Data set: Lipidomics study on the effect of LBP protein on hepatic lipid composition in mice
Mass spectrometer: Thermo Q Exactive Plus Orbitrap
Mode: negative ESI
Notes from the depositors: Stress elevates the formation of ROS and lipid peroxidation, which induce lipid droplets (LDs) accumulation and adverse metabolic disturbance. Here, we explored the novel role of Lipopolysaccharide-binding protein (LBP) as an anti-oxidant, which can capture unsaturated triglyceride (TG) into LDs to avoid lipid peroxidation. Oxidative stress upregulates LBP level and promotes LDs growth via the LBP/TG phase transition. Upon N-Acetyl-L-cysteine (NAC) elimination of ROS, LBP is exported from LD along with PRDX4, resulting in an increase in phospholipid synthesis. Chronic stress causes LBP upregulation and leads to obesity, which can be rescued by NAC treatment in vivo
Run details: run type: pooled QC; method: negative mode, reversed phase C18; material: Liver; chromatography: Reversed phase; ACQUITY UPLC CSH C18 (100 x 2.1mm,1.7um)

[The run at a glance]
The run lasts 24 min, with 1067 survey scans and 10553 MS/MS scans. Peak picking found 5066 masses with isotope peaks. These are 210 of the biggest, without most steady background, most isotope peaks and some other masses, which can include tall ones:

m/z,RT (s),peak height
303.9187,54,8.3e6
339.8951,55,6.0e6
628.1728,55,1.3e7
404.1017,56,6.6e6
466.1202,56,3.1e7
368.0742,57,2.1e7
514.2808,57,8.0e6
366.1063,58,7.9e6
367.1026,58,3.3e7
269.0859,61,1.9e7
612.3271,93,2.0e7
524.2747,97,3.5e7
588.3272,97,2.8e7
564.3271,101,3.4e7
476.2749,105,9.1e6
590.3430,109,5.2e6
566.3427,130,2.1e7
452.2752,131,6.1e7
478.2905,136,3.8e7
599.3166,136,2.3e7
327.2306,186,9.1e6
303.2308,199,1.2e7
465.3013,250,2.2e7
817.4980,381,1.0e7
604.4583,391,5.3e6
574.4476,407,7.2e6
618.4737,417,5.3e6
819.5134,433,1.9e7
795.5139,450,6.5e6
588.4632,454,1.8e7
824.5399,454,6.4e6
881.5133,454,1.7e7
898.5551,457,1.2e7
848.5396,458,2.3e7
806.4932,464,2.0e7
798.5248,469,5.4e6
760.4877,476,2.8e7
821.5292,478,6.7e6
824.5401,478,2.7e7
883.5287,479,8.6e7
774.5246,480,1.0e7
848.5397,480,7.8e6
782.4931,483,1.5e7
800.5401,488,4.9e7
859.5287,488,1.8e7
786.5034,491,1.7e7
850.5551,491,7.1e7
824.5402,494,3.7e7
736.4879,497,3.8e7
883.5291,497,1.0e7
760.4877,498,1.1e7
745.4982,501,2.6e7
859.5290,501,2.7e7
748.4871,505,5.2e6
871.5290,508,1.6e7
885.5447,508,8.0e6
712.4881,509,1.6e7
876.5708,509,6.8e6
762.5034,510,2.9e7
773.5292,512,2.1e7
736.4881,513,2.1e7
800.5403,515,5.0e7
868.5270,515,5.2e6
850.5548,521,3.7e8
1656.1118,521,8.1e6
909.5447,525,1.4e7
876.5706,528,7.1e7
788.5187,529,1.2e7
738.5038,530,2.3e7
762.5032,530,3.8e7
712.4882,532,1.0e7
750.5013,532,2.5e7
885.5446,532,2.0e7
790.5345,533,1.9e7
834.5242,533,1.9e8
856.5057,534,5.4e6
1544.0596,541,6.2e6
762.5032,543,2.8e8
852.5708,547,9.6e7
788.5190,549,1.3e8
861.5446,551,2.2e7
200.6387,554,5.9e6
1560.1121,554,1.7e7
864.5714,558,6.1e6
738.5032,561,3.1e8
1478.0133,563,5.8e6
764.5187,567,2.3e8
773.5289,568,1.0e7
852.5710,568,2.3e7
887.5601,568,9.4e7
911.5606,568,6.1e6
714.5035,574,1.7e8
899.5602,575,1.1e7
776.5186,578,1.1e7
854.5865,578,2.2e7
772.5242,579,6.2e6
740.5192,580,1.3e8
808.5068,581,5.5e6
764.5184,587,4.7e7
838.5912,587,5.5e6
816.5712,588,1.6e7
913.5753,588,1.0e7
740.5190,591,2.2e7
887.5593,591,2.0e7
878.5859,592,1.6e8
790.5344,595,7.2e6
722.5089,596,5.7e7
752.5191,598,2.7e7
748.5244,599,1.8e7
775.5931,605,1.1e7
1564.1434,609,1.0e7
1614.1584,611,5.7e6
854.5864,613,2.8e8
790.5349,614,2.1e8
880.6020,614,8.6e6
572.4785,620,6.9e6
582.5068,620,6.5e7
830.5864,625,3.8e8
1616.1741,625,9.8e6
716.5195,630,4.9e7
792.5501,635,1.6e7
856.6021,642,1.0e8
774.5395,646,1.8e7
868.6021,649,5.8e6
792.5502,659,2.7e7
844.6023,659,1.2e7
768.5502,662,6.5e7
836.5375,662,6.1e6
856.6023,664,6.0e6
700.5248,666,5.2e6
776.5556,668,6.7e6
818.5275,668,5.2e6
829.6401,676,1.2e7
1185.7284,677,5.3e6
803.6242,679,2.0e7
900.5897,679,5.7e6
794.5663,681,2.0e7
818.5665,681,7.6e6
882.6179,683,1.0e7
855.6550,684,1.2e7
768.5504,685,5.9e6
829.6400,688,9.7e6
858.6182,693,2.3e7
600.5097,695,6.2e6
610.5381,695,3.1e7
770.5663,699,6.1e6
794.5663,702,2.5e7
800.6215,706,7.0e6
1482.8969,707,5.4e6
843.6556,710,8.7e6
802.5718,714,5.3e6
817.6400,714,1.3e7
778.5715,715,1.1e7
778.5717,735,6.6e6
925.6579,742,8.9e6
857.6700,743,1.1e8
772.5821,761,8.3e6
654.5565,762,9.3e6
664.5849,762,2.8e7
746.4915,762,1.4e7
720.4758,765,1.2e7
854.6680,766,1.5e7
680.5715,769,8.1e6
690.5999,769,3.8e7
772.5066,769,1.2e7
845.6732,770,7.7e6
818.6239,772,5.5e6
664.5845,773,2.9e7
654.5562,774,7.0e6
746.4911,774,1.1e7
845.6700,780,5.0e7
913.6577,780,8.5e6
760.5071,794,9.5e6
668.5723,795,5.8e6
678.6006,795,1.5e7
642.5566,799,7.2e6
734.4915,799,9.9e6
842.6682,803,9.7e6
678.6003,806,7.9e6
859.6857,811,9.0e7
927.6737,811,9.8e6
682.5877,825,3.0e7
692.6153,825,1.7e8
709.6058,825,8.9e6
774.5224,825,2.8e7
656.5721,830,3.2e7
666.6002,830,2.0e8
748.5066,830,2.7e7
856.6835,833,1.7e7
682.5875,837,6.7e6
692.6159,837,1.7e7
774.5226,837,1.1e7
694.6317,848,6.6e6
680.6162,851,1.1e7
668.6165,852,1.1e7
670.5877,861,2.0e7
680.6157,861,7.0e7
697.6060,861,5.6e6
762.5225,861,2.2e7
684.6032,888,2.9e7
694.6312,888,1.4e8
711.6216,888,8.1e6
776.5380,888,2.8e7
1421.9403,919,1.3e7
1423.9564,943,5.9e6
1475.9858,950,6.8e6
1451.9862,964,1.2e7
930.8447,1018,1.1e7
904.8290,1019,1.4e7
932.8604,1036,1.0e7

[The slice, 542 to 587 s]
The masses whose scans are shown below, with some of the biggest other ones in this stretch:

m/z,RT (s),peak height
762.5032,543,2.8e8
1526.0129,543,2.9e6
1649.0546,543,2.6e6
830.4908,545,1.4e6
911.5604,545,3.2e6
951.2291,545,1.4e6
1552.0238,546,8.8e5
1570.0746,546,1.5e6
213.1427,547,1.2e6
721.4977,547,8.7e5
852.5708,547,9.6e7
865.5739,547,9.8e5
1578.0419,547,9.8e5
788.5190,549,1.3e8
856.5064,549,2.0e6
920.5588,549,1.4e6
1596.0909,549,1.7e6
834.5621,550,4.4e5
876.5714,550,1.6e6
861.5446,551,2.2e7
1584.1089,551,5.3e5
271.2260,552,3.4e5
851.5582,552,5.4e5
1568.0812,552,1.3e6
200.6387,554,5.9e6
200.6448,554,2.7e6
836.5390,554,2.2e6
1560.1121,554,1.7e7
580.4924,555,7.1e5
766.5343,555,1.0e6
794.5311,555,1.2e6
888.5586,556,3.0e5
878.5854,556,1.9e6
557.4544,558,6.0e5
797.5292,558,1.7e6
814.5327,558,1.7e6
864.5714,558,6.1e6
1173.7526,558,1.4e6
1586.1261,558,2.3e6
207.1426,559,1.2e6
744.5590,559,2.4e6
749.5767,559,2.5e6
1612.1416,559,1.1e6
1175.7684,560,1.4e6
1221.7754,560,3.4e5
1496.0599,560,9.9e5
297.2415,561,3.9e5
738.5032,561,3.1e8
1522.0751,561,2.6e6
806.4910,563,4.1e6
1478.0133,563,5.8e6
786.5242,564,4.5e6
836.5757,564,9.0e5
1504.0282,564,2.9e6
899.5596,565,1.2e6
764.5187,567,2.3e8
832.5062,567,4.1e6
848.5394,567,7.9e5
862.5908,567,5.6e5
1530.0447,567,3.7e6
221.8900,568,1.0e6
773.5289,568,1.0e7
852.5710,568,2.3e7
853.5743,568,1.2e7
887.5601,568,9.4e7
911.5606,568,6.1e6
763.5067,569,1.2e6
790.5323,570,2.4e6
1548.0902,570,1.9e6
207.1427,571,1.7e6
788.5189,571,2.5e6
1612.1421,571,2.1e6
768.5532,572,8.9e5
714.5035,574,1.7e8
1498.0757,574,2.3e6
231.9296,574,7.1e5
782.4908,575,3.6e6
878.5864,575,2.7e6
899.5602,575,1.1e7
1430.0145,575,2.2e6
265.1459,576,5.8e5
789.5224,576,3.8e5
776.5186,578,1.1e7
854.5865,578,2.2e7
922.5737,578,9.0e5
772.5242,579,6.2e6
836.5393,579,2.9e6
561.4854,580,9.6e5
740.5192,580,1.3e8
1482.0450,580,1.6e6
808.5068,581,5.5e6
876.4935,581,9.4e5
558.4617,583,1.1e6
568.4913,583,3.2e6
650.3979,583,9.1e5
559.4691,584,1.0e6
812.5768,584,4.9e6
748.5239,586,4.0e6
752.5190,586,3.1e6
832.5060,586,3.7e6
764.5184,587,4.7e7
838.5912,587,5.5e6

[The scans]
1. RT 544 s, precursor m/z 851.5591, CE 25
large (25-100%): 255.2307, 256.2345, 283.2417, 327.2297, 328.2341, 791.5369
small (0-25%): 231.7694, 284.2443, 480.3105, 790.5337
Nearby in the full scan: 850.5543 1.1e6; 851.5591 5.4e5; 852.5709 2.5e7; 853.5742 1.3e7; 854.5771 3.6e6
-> Ion formula C47H81NO10P-; adduct and structure open. The selected precursor is its M+1 isotope peak.

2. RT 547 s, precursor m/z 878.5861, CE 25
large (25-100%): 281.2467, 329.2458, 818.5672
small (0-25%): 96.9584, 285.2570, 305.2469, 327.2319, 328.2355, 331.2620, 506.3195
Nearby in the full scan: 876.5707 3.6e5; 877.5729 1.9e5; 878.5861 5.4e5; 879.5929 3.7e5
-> PC 18:1_22:5, C48H84NO8P, [M+HCOO]-; phosphatidylcholine by its class-specific fragments. Double-bond positions are not determined.
Annotated peaks: 281.2467: C18H33O2- | 285.2570: C21H33- | 305.2469: C20H33O2- | 329.2458: C22H33O2- | 331.2620: C22H35O2-

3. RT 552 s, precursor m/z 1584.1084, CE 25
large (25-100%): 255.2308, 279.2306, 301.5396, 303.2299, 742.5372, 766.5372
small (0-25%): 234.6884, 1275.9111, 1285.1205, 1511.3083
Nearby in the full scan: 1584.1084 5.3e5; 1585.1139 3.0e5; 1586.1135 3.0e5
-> Best ion formula, uncertain: C88H161O19P2-. A better scan would help confirm this. Some main peaks are unassigned, so the spectrum may be mixed.

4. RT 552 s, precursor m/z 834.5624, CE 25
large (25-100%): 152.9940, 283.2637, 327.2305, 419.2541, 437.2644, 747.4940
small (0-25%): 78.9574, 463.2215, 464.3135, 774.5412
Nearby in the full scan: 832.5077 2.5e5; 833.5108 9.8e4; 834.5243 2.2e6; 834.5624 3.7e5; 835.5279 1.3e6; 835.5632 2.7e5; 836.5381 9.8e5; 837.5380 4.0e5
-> Ion formula C47H81NO9P-; adduct and structure open. Estimated probability 0.95. The spectrum may be mixed.
Annotated peaks: 152.9940: C3H6O5P- | 327.2305: C22H31O2- | 419.2541: C21H40O6P- | 437.2644: C21H42O7P- | 463.2215: C25H36O6P- | 464.3135: C30H42NO3- | 747.4940: C46H70NO5P-•

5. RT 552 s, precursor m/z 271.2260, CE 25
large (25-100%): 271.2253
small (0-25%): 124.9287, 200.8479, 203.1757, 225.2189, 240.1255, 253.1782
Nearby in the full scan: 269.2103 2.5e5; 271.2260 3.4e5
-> Best ion formula, uncertain: C16H31O3-.

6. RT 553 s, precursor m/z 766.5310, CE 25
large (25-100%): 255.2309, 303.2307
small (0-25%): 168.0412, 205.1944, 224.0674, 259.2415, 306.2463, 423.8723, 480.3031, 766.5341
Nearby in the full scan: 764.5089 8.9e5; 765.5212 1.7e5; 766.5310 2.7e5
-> Likely formula C43H78NO8P ([M-H]-, ion C43H77NO8P-). Estimated probability 1.00.
Chance of each structure for C43H78NO8P [M-H]-: CCCCCC=CCC=CCC=CCC=CCCCC(=O)OC(COC(=O)CCCCCCCCCCCCCCC)COP(=O)(O)OCCN(C)C: 17% | CCC=CCC=CCC=CCC=CCCCCCCC(=O)OCC(COP(=O)(O)OCCN(C)C)OC(=O)CCCCCCCCCCCCCCC: 6% | not listed: 77%
Annotated peaks: 255.2309: C16H31O2- | 259.2415: C19H31- | 303.2307: C20H31O2- | 766.5341: precursor

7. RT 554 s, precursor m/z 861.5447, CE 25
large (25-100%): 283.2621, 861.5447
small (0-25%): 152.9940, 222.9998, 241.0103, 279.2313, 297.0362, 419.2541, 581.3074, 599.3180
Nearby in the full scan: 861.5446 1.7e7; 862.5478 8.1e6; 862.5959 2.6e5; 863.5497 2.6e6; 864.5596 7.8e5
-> Fragments are those of a phosphatidylinositol. Mass fits PI 18:0_18:2, C45H83O13P, as [M-H]-. Double-bond positions are not determined.
Annotated peaks: 152.9940: C3H6O5P- | 222.9998: C6H8O7P- | 241.0103: C6H10O8P- | 279.2313: C18H31O2- | 283.2621: C18H35O2- | 297.0362: C9H14O9P- | 419.2541: C21H40O6P- | 861.5447: precursor

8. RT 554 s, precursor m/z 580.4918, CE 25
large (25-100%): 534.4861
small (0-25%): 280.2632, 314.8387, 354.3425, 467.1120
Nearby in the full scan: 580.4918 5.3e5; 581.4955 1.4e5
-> Ion formula C35H66NO5-; adduct and structure open. Estimated probability 0.98.
Annotated peaks: 280.2632: C18H34NO- | 534.4861: C34H64NO3- (loss of CH2O2)

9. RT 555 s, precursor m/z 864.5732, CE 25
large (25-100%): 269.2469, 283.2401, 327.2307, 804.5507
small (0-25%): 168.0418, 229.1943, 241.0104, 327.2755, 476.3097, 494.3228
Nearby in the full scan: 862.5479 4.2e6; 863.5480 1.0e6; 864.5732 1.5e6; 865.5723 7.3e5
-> PC 17:0_22:6, C47H82NO8P, [M+HCOO]-; phosphatidylcholine by its class-specific fragments.
Annotated peaks: 168.0418: C4H11NO4P- | 241.0104: C6H10O8P- | 269.2469: C17H33O2- | 283.2401: C21H31- | 327.2307: C22H31O2- | 804.5507: C46H79NO8P- (loss of C2H4O2)

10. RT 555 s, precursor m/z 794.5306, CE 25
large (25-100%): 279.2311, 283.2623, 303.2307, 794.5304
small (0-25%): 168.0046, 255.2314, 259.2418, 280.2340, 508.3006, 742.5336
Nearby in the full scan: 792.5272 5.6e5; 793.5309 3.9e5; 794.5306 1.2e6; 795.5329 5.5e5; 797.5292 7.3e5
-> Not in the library, but it fragments like PE 38:4 offset by +27.9949 = +CO. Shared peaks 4, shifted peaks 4. Formula C44H78NO9P, [M-H]-. The formula is firmer than the structure.
Annotated peaks: 168.0046: C3H7NO5P- | 259.2418: C19H31- | 283.2623: C18H35O2- | 303.2307: C20H31O2- | 794.5304: precursor

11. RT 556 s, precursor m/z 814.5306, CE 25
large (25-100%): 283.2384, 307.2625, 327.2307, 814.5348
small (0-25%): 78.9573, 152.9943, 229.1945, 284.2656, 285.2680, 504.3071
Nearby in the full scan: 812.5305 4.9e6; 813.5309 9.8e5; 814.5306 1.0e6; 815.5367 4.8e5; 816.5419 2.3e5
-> Likely formula C47H78NO8P ([M-H]-, ion C47H77NO8P-). Estimated probability 0.97.
Annotated peaks: 152.9943: C3H6O5P- | 229.1945: C17H25- | 307.2625: C20H35O2- | 327.2307: C22H31O2- | 814.5348: precursor

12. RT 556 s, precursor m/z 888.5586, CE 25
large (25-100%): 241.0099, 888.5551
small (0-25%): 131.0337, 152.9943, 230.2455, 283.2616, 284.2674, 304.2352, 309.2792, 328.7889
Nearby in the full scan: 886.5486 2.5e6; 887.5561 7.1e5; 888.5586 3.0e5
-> Unassigned.

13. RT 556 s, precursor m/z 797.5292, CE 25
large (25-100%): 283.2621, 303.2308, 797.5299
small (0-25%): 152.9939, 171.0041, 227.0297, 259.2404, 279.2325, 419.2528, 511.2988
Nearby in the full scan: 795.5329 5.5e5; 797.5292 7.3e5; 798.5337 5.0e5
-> Lipid: PG 18:0_20:4 (C44H79O10P, [M-H]-).
Annotated peaks: 152.9939: C3H6O5P- | 259.2404: C19H31- | 283.2621: C18H35O2- | 303.2308: C20H31O2- | 511.2988: C24H48O9P- | 797.5299: precursor

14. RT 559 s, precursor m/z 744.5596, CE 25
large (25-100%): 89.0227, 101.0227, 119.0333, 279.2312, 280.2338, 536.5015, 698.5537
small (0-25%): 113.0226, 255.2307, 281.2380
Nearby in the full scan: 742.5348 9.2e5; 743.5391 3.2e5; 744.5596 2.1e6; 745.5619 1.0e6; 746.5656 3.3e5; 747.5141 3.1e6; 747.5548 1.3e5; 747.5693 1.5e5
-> Ion formula C41H78NO10-; adduct and structure open. Estimated probability 0.97.
Annotated peaks: 101.0227: C4H5O3- | 113.0226: C5H5O3- | 119.0333: C4H7O4- | 255.2307: C16H31O2- | 279.2312: C18H31O2- | 536.5015: C34H66NO3- | 698.5537: C40H76NO8- (loss of CH2O2)

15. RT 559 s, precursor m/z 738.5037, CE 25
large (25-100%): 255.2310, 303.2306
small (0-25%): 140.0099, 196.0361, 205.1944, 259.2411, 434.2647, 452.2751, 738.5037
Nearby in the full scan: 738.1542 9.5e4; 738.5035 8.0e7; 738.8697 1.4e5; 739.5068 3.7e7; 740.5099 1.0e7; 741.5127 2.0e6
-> Lipid: PE 16:0_20:4 (C41H74NO8P, [M-H]-). Double-bond positions are not determined.
Annotated peaks: 255.2310: C16H31O2- | 259.2411: C19H31- | 303.2306: C20H31O2- | 452.2751: C21H43NO7P- | 738.5037: precursor

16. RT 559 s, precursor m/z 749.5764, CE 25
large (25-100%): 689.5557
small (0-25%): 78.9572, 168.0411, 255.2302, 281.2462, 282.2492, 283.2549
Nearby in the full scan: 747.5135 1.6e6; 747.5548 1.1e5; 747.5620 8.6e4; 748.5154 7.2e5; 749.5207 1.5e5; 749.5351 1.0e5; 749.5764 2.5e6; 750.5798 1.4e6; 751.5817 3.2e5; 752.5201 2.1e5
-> [M+HCOO]- of SM 34:0;O2, C39H81N2O6P (rule-based lipid annotation).
Annotated peaks: 168.0411: C4H11NO4P- | 689.5557: C38H78N2O6P- (loss of C2H4O2)

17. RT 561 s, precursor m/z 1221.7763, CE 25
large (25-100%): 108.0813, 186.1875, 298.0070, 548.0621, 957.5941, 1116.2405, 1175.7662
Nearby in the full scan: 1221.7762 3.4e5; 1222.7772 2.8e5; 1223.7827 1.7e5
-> Ion formula C74H109O14-; adduct and structure open. Another ion of the same compound would help confirm this. Some main peaks are unassigned, so the spectrum may be mixed.

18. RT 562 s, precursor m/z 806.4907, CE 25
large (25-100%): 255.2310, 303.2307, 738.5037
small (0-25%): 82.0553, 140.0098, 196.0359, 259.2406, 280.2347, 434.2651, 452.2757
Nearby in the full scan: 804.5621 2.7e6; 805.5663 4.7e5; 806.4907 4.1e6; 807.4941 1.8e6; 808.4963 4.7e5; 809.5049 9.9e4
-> Appears at about the same time as scan 15, and together they fit one molecule, C41H74NO8P, as [M-H]- there and [M-H+HCOONa]- here. [M-H+HCOONa]- of PE 36:4, C41H74NO8P. Another ion of the same compound would help confirm this. Estimated probability 0.90.
Annotated peaks: 255.2310: C16H31O2- | 259.2406: C19H31- | 303.2307: C20H31O2- | 738.5037: C41H73NO8P- (loss of CHNaO2)

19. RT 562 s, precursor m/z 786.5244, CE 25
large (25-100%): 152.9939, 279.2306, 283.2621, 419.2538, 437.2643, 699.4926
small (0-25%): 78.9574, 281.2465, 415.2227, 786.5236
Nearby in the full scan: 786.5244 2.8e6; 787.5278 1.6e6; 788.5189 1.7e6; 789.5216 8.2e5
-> Level 3: PS 18:0_18:2 | C42H78NO10P | [M-H]-.
Annotated peaks: 152.9939: C3H6O5P- | 279.2306: C18H31O2- | 283.2621: C18H35O2- | 415.2227: C21H36O6P- | 419.2538: C21H40O6P- | 437.2643: C21H42O7P- | 699.4926: C39H72O8P- (loss of C3H5NO2) | 786.5236: precursor

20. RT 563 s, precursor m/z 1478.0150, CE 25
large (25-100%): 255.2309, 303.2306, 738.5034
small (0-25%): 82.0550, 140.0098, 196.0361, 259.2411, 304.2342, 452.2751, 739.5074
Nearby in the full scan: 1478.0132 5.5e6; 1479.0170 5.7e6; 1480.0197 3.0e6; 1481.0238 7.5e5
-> Elutes with scan 15, and together they fit one molecule, C41H74NO8P, as [M-H]- there and [2M-H]- here. The ion is then C82H147N2O16P2-.
Annotated peaks: 255.2309: C16H31O2- | 259.2411: C19H31- | 303.2306: C20H31O2- | 452.2751: C21H43NO7P-

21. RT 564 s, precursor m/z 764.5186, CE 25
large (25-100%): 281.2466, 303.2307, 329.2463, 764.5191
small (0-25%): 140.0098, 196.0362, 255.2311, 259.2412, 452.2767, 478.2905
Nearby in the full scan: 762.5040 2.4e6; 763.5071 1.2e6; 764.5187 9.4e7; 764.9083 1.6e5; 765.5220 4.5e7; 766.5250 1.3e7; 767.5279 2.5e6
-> Lipid: PE 18:1_20:4 (C43H76NO8P, [M-H]-).
Annotated peaks: 140.0098: C2H7NO4P- | 255.2311: C16H31O2- | 259.2412: C19H31- | 281.2466: C18H33O2- | 303.2307: C20H31O2- | 329.2463: C22H33O2- | 478.2905: C23H45NO7P- | 764.5191: precursor

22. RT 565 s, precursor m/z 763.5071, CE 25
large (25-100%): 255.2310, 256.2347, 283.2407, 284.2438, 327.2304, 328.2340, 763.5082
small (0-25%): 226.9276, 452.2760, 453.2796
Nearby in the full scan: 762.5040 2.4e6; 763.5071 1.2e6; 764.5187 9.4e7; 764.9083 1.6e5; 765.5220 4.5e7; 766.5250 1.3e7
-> Ion formula C43H73NO8P-; adduct and structure open. Estimated probability 0.97. Likely class: Glycerophospholipids. The selected precursor is its M+1 isotope peak.

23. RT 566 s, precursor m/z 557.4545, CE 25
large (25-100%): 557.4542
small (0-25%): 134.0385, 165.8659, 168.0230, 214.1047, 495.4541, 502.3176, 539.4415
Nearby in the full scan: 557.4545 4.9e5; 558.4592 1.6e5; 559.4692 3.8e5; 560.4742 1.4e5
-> Best ion formula, uncertain: C36H61O4-. Estimated probability 0.85.
Chance of each structure for C36H62O4 [M-H]-: CCCCCC1C=CC2C(C=CC(CCCCCCCC(=O)O)C2CCCCCCCC(=O)O)C1CCCCC: 11% | CCCCCC1C=C2C(C=CC(CCCCCCCC(=O)O)C2CCCCCCCC(=O)O)CC1CCCCC: 7% | CCCCCCC1C=CC2(CCCCCCC2C(=O)O)C(C=CCCCCCCCC(=O)O)C1CCCCCC: 6% | CCCCCC=CCC1C(CCCCCC)C=CC(CCCCCCCC(=O)O)C12CCCCCCC2C(=O)O: 5% | not listed: 71%
Annotated peaks: 495.4541: C35H59O- (loss of CH2O3) | 539.4415: C36H59O3- (loss of H2O) | 557.4542: precursor

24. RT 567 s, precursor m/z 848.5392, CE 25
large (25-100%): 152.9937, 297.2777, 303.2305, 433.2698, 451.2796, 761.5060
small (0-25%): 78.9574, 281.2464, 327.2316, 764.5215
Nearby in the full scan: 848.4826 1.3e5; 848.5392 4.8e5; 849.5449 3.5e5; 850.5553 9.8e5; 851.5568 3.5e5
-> Level 3: PS 19:0_22:6 | C47H80NO10P | [M-H]-. Chain lengths come from the fragments; sn-positions and double-bond positions are open.
Annotated peaks: 152.9937: C3H6O5P- | 281.2464: C18H33O2- | 297.2777: C19H37O2- | 303.2305: C20H31O2- | 433.2698: C22H42O6P- | 451.2796: C22H44O7P- | 761.5060: C44H74O8P- (loss of C3H5NO2)

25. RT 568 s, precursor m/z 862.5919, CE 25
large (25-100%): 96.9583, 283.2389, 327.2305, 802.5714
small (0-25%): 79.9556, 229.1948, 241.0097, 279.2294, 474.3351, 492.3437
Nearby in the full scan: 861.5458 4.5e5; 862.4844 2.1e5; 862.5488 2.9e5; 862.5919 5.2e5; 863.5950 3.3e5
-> Likely formula C48H84NO7P ([M+HCOO]-, ion C49H85NO9P-). Estimated probability 0.92.
Annotated peaks: 229.1948: C17H25- | 241.0097: C6H10O8P- | 327.2305: C22H31O2- | 474.3351: C32H44NO2- | 802.5714: C47H81NO7P- (loss of C2H4O2)

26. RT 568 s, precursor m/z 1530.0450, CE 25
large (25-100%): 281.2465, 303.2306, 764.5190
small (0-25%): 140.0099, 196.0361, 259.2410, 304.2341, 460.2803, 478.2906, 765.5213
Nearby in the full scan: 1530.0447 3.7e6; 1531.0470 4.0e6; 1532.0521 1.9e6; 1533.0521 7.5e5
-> Elutes with scan 21, and the two masses fit one molecule, C43H76NO8P, as [M-H]- there and [2M-H]- here. That would make the ion C86H151N2O16P2-.
Annotated peaks: 259.2410: C19H31- | 281.2465: C18H33O2- | 303.2306: C20H31O2- | 478.2906: C23H45NO7P-

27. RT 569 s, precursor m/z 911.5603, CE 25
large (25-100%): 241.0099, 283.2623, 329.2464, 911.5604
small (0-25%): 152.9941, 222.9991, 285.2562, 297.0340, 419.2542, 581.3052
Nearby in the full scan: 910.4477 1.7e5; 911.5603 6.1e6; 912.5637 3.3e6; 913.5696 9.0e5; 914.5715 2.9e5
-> The fragments point to phosphatidylinositol: PI 18:0_22:5, C49H85O13P, [M-H]-.
Annotated peaks: 152.9941: C3H6O5P- | 222.9991: C6H8O7P- | 241.0099: C6H10O8P- | 283.2623: C18H35O2- | 285.2562: C21H33- | 329.2464: C22H33O2- | 419.2542: C21H40O6P- | 581.3052: C27H50O11P- | 911.5604: precursor

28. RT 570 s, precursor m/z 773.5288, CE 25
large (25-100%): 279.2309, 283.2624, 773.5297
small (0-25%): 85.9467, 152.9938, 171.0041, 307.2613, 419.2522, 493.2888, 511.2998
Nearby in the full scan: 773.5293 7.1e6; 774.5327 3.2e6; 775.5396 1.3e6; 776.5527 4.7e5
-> PG 18:0_18:2, C42H79O10P, [M-H]-; phosphatidylglycerol (or its isomer BMP) by its class-specific fragments. Double-bond positions are not determined.
Annotated peaks: 152.9938: C3H6O5P- | 279.2309: C18H31O2- | 283.2624: C18H35O2- | 511.2998: C24H48O9P- | 773.5297: precursor

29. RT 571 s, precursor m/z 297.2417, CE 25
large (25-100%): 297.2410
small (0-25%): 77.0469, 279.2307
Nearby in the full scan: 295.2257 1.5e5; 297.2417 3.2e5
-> Ion formula C18H33O3-; adduct and structure open. A better scan would help confirm this. Estimated probability 0.90.
Annotated peaks: 279.2307: C18H31O2- (loss of H2O) | 297.2410: precursor

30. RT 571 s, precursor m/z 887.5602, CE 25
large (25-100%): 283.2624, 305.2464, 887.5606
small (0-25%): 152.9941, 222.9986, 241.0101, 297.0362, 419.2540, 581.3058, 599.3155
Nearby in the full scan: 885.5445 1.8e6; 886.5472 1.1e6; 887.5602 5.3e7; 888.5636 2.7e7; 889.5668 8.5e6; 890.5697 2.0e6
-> phosphatidylinositol; PI 18:0_20:3; C47H85O13P; [M-H]-. Chain lengths come from the fragments; sn-positions and double-bond positions are open.
Annotated peaks: 152.9941: C3H6O5P- | 222.9986: C6H8O7P- | 241.0101: C6H10O8P- | 283.2624: C18H35O2- | 297.0362: C9H14O9P- | 305.2464: C20H33O2- | 419.2540: C21H40O6P- | 581.3058: C27H50O11P- | 599.3155: C27H52O12P- | 887.5606: precursor

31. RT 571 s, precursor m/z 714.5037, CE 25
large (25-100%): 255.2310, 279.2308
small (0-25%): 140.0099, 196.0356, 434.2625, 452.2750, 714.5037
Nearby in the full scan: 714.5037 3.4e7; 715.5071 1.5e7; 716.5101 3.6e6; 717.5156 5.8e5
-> Level 3: PE 16:0_18:2 | C39H74NO8P | [M-H]-. Chain lengths come from the fragments; sn-positions and double-bond positions are open.
Annotated peaks: 255.2310: C16H31O2- | 279.2308: C18H31O2- | 452.2750: C21H43NO7P- | 714.5037: precursor

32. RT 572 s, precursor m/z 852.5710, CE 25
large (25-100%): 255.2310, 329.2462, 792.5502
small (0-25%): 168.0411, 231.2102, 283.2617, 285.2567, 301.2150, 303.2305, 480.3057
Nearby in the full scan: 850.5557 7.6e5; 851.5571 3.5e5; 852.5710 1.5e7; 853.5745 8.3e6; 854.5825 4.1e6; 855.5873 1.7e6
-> Lipid: PC 16:0_22:5 (C46H82NO8P, [M+HCOO]-).
Annotated peaks: 255.2310: C16H31O2- | 283.2617: C18H35O2- | 285.2567: C21H33- | 301.2150: C20H29O2- | 303.2305: C20H31O2- | 329.2462: C22H33O2- | 480.3057: C23H47NO7P- | 792.5502: C45H79NO8P- (loss of C2H4O2)

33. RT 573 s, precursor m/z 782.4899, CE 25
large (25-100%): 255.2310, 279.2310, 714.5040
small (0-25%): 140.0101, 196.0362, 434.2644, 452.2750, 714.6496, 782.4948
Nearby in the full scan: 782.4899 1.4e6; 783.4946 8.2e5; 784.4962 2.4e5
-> Appears at about the same time as scan 31, and the two masses fit one molecule, C39H74NO8P, as [M-H]- there and [M-H+HCOONa]- here. A weak lead: PE 34:2, C39H74NO8P, [M-H+HCOONa]-. Another ion of the same compound would help confirm this. Estimated probability 0.62.
Annotated peaks: 255.2310: C16H31O2- | 279.2310: C18H31O2- | 452.2750: C21H43NO7P- | 714.5040: C39H73NO8P- (loss of CHNaO2) | 782.4948: precursor

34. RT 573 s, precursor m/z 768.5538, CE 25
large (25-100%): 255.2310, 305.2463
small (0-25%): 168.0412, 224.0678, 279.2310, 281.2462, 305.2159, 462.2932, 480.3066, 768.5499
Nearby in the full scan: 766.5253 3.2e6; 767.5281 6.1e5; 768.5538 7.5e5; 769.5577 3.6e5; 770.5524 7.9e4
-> Likely formula C43H80NO8P ([M-H]-, ion C43H79NO8P-). Estimated probability 0.99.
Chance of each structure for C43H80NO8P [M-H]-: PE-NMe2(16:0/20:3(5Z,8Z,11Z)), CCCCCCCCC=CCC=CCC=CCCCC(=O)OC(COC(=O)CCCCCCCCCCCCCCC)COP(=O)(O)OCCN(C)C: 28% | PE-NMe2(20:3(8Z,11Z,14Z)/16:0), CCCCCC=CCC=CCC=CCCCCCCC(=O)OCC(COP(=O)(O)OCCN(C)C)OC(=O)CCCCCCCCCCCCCCC: 12% | PE-NMe2(18:3(6Z,9Z,12Z)/18:0), CCCCCC=CCC=CCC=CCCCCC(=O)OCC(COP(=O)(O)OCCN(C)C)OC(=O)CCCCCCCCCCCCCCCCC: 4% | not listed: 56%
Annotated peaks: 255.2310: C16H31O2- | 279.2310: C18H31O2- | 305.2463: C20H33O2- | 480.3066: C23H47NO7P- | 768.5499: precursor

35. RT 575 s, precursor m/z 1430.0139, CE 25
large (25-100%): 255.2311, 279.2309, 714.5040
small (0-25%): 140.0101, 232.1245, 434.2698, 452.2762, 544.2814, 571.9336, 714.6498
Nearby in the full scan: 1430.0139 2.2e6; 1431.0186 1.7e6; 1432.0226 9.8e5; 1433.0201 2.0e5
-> Appears at about the same time as scan 31, and the two masses fit one molecule, C39H74NO8P, as [M-H]- there and [2M-H]- here. So this ion is probably C78H147N2O16P2-.
Annotated peaks: 255.2311: C16H31O2- | 279.2309: C18H31O2-

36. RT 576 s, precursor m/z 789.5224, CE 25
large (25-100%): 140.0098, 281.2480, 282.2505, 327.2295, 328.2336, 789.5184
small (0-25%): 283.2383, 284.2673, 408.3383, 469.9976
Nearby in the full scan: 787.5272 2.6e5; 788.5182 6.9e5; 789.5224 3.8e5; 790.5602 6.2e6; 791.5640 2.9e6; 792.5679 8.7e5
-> Best ion formula, uncertain: C45H75NO8P-. The selected precursor is its M+1 isotope peak.

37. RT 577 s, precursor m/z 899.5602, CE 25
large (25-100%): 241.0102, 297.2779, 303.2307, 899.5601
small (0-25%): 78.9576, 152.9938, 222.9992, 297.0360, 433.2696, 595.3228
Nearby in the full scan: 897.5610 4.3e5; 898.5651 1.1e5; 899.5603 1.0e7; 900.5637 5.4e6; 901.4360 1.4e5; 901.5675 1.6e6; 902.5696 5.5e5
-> Lipid: PI 19:0_20:4 (C48H85O13P, [M-H]-).
Annotated peaks: 78.9576: O3P- | 152.9938: C3H6O5P- | 222.9992: C6H8O7P- | 241.0102: C6H10O8P- | 297.0360: C9H14O9P- | 297.2779: C19H37O2- | 303.2307: C20H31O2- | 433.2696: C22H42O6P- | 899.5601: precursor

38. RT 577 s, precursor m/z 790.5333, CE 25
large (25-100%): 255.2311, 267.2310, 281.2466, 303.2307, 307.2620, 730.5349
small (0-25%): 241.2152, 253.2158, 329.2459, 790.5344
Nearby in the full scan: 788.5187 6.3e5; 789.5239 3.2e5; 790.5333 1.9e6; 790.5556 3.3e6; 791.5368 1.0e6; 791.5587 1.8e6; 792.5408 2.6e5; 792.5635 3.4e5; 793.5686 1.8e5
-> Likely formula C45H78NO8P ([M-H]-, ion C45H77NO8P-). Estimated probability 0.98.
Annotated peaks: 241.2152: C15H29O2- | 253.2158: C16H29O2- | 255.2311: C16H31O2- | 267.2310: C17H31O2- | 281.2466: C18H33O2- | 303.2307: C20H31O2- | 307.2620: C20H35O2- | 329.2459: C22H33O2- | 790.5344: precursor

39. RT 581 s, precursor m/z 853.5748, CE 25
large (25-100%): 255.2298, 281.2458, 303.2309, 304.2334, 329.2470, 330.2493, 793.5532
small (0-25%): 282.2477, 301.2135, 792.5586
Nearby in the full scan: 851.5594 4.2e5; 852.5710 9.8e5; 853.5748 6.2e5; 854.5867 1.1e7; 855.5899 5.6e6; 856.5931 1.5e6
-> Ion formula C47H83NO10P-; adduct and structure open. The selected precursor is its M+1 isotope peak.

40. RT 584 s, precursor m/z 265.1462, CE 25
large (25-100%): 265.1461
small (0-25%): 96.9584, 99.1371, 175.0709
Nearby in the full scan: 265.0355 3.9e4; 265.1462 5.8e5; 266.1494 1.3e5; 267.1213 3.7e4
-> Best ion formula, uncertain: C12H25O4S-. Estimated probability 0.54.
Annotated peaks: 96.9584: HO4S- | 265.1461: precursor

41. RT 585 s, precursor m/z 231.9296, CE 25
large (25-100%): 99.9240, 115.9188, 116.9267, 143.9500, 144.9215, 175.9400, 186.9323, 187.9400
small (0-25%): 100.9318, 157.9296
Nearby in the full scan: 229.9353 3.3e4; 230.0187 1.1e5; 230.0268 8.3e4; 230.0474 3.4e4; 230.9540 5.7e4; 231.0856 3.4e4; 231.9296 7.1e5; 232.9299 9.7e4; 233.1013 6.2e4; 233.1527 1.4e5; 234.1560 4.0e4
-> Reads as inorganic or metal-containing ion. Estimated probability 0.80.

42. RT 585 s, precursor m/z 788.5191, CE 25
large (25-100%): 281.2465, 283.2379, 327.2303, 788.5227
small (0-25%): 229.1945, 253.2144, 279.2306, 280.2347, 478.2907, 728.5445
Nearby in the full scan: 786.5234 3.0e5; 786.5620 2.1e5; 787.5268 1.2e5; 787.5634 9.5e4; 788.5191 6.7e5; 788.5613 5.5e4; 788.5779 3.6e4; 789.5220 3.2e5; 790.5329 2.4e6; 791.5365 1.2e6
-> Likely formula C45H76NO8P ([M-H]-, ion C45H75NO8P-). Estimated probability 0.95.
Annotated peaks: 229.1945: C17H25- | 253.2144: C16H29O2- | 279.2306: C18H31O2- | 281.2465: C18H33O2- | 327.2303: C22H31O2- | 478.2907: C23H45NO7P- | 788.5227: precursor

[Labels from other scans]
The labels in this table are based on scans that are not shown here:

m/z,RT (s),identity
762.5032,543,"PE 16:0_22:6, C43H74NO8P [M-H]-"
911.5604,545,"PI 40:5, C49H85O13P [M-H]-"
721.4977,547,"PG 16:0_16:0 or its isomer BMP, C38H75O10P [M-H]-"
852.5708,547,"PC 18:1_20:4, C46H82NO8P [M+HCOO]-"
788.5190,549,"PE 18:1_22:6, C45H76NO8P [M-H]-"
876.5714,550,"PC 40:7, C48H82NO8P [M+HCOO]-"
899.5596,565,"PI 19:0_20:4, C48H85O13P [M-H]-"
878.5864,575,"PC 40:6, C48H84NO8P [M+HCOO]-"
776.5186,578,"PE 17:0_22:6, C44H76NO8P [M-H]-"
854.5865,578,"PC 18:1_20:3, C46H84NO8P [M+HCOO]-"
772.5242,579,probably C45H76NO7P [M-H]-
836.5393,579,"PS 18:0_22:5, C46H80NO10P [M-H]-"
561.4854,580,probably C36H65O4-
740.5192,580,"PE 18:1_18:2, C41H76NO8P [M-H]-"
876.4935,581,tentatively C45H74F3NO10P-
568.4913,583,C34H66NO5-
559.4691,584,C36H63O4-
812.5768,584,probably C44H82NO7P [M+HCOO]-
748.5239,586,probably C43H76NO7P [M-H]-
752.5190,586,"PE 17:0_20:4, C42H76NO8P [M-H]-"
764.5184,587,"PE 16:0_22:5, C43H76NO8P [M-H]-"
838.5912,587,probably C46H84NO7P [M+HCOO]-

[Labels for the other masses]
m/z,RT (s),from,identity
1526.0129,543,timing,probably [2M-H]- of the molecule that gives 762.5032 (PE 16:0_22:6)
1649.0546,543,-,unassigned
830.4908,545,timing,probably [M-H+HCOONa]- of the molecule that gives 762.5032 (PE 16:0_22:6)
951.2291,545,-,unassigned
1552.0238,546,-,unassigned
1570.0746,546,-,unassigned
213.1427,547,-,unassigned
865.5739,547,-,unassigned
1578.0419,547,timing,probably [2M-H]- of the molecule that gives 788.5190 (PE 18:1_22:6)
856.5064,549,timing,probably [M-H+HCOONa]- of the molecule that gives 788.5190 (PE 18:1_22:6)
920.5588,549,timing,probably [M+HCOO+HCOONa]- of the molecule that gives 852.5708 (PC 18:1_20:4)
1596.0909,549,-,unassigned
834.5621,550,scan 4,C47H81NO9P- (the spectrum may be mixed)
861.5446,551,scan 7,"PI 18:0_18:2, C45H83O13P [M-H]-"
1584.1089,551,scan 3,tentatively C88H161O19P2- (the spectrum may be mixed)
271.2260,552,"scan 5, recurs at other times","tentatively C16H31O3- (perhaps background, or a peak's tail)"
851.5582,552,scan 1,perhaps an isotope peak of C47H81NO10P-
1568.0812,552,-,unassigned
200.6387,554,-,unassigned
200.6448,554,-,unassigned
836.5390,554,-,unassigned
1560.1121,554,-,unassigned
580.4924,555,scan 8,C35H66NO5-
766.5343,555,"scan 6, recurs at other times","probably C43H78NO8P [M-H]- (perhaps background, or a peak's tail)"
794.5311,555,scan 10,probably C44H78NO9P [M-H]-
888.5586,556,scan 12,unassigned
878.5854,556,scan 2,"PC 18:1_22:5, C48H84NO8P [M+HCOO]-"
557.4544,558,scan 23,tentatively C36H61O4-
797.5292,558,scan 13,"PG 18:0_20:4 or its isomer BMP, C44H79O10P [M-H]-"
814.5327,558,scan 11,probably C47H78NO8P [M-H]-
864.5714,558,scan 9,"PC 17:0_22:6, C47H82NO8P [M+HCOO]-"
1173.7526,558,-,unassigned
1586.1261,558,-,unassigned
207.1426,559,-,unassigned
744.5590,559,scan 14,C41H78NO10-
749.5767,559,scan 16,"SM 34:0;O2, C39H81N2O6P [M+HCOO]-"
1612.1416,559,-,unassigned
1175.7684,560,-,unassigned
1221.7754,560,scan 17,probably C74H109O14- (the spectrum may be mixed)
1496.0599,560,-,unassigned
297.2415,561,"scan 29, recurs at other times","probably C18H33O3- (perhaps background, or a peak's tail)"
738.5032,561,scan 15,"PE 16:0_20:4, C41H74NO8P [M-H]-"
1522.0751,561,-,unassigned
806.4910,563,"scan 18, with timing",probably [M-H+HCOONa]- of the molecule that gives 738.5032 (PE 16:0_20:4)
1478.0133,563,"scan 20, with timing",probably [2M-H]- of the molecule that gives 738.5032 (PE 16:0_20:4)
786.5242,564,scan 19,"PS 18:0_18:2, C42H78NO10P [M-H]-"
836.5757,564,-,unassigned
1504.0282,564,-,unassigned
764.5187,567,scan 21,"PE 18:1_20:4, C43H76NO8P [M-H]-"
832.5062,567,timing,probably [M-H+HCOONa]- of the molecule that gives 764.5187 (PE 18:1_20:4)
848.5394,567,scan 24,"PS 19:0_22:6, C47H80NO10P [M-H]-"
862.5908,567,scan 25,probably C48H84NO7P [M+HCOO]-
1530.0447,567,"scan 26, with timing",probably [2M-H]- of the molecule that gives 764.5187 (PE 18:1_20:4)
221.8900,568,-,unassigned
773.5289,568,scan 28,"PG 18:0_18:2 or its isomer BMP, C42H79O10P [M-H]-"
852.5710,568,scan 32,"PC 16:0_22:5, C46H82NO8P [M+HCOO]-"
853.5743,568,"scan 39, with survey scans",probably an isotope peak of 852.5710
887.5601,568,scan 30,"PI 18:0_20:3, C47H85O13P [M-H]-"
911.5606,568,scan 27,"PI 18:0_22:5, C49H85O13P [M-H]-"
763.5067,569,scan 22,perhaps an isotope peak of C43H73NO8P-
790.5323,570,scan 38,probably C45H78NO8P [M-H]-
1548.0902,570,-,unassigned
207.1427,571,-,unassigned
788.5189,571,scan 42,probably C45H76NO8P [M-H]-
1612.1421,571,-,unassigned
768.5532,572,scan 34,probably C43H80NO8P [M-H]-
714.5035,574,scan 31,"PE 16:0_18:2, C39H74NO8P [M-H]-"
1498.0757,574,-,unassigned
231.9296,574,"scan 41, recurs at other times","probably an inorganic or metal-containing ion (perhaps background, or a peak's tail)"
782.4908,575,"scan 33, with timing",probably [M-H+HCOONa]- of the molecule that gives 714.5035 (PE 16:0_18:2)
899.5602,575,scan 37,"PI 19:0_20:4, C48H85O13P [M-H]-"
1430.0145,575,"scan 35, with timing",probably [2M-H]- of the molecule that gives 714.5035 (PE 16:0_18:2)
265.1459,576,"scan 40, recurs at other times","tentatively C12H25O4S- (perhaps background, or a peak's tail)"
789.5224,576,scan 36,perhaps an isotope peak of C45H75NO8P-
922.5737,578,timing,probably [M+HCOO+HCOONa]- of the molecule that gives 854.5865 (PC 18:1_20:3)
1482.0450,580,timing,probably [2M-H]- of the molecule that gives 740.5192 (PE 18:1_18:2)
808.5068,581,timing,probably [M-H+HCOONa]- of the molecule that gives 740.5192 (PE 18:1_18:2)
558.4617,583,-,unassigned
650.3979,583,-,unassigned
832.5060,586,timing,probably [M-H+HCOONa]- of the molecule that gives 764.5184 (PE 16:0_22:5)

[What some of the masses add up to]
- At 543 s, 3 masses probably come from one molecule, PE 16:0_22:6 (C43H74NO8P): 762.5032 [M-H]-, 830.4908 [M-H+HCOONa]- and 1526.0129 [2M-H]-.
- At 547 s, 2 masses probably come from one molecule, PC 18:1_20:4 (C46H82NO8P): 852.5708 [M+HCOO]- and 920.5588 [M+HCOO+HCOONa]-.
- At 549 s, 3 masses probably come from one molecule, PE 18:1_22:6 (C45H76NO8P): 788.5190 [M-H]-, 856.5064 [M-H+HCOONa]- and 1578.0419 [2M-H]-.
- At 561 s, 3 masses probably come from one molecule, PE 16:0_20:4 (C41H74NO8P): 738.5032 [M-H]-, 806.4910 [M-H+HCOONa]- and 1478.0133 [2M-H]-.
- At 567 s, 3 masses probably come from one molecule, PE 18:1_20:4 (C43H76NO8P): 764.5187 [M-H]-, 832.5062 [M-H+HCOONa]- and 1530.0447 [2M-H]-.
- At 574 s, 3 masses probably come from one molecule, PE 16:0_18:2 (C39H74NO8P): 714.5035 [M-H]-, 782.4908 [M-H+HCOONa]- and 1430.0145 [2M-H]-.
- At 578 s, 2 masses probably come from one molecule, PC 18:1_20:3 (C46H84NO8P): 854.5865 [M+HCOO]- and 922.5737 [M+HCOO+HCOONa]-.
- At 580 s, 3 masses probably come from one molecule, PE 18:1_18:2 (C41H76NO8P): 740.5192 [M-H]-, 808.5068 [M-H+HCOONa]- and 1482.0450 [2M-H]-.
- At 587 s, 2 masses probably come from one molecule, PE 16:0_22:5 (C43H76NO8P): 764.5184 [M-H]- and 832.5060 [M-H+HCOONa]-.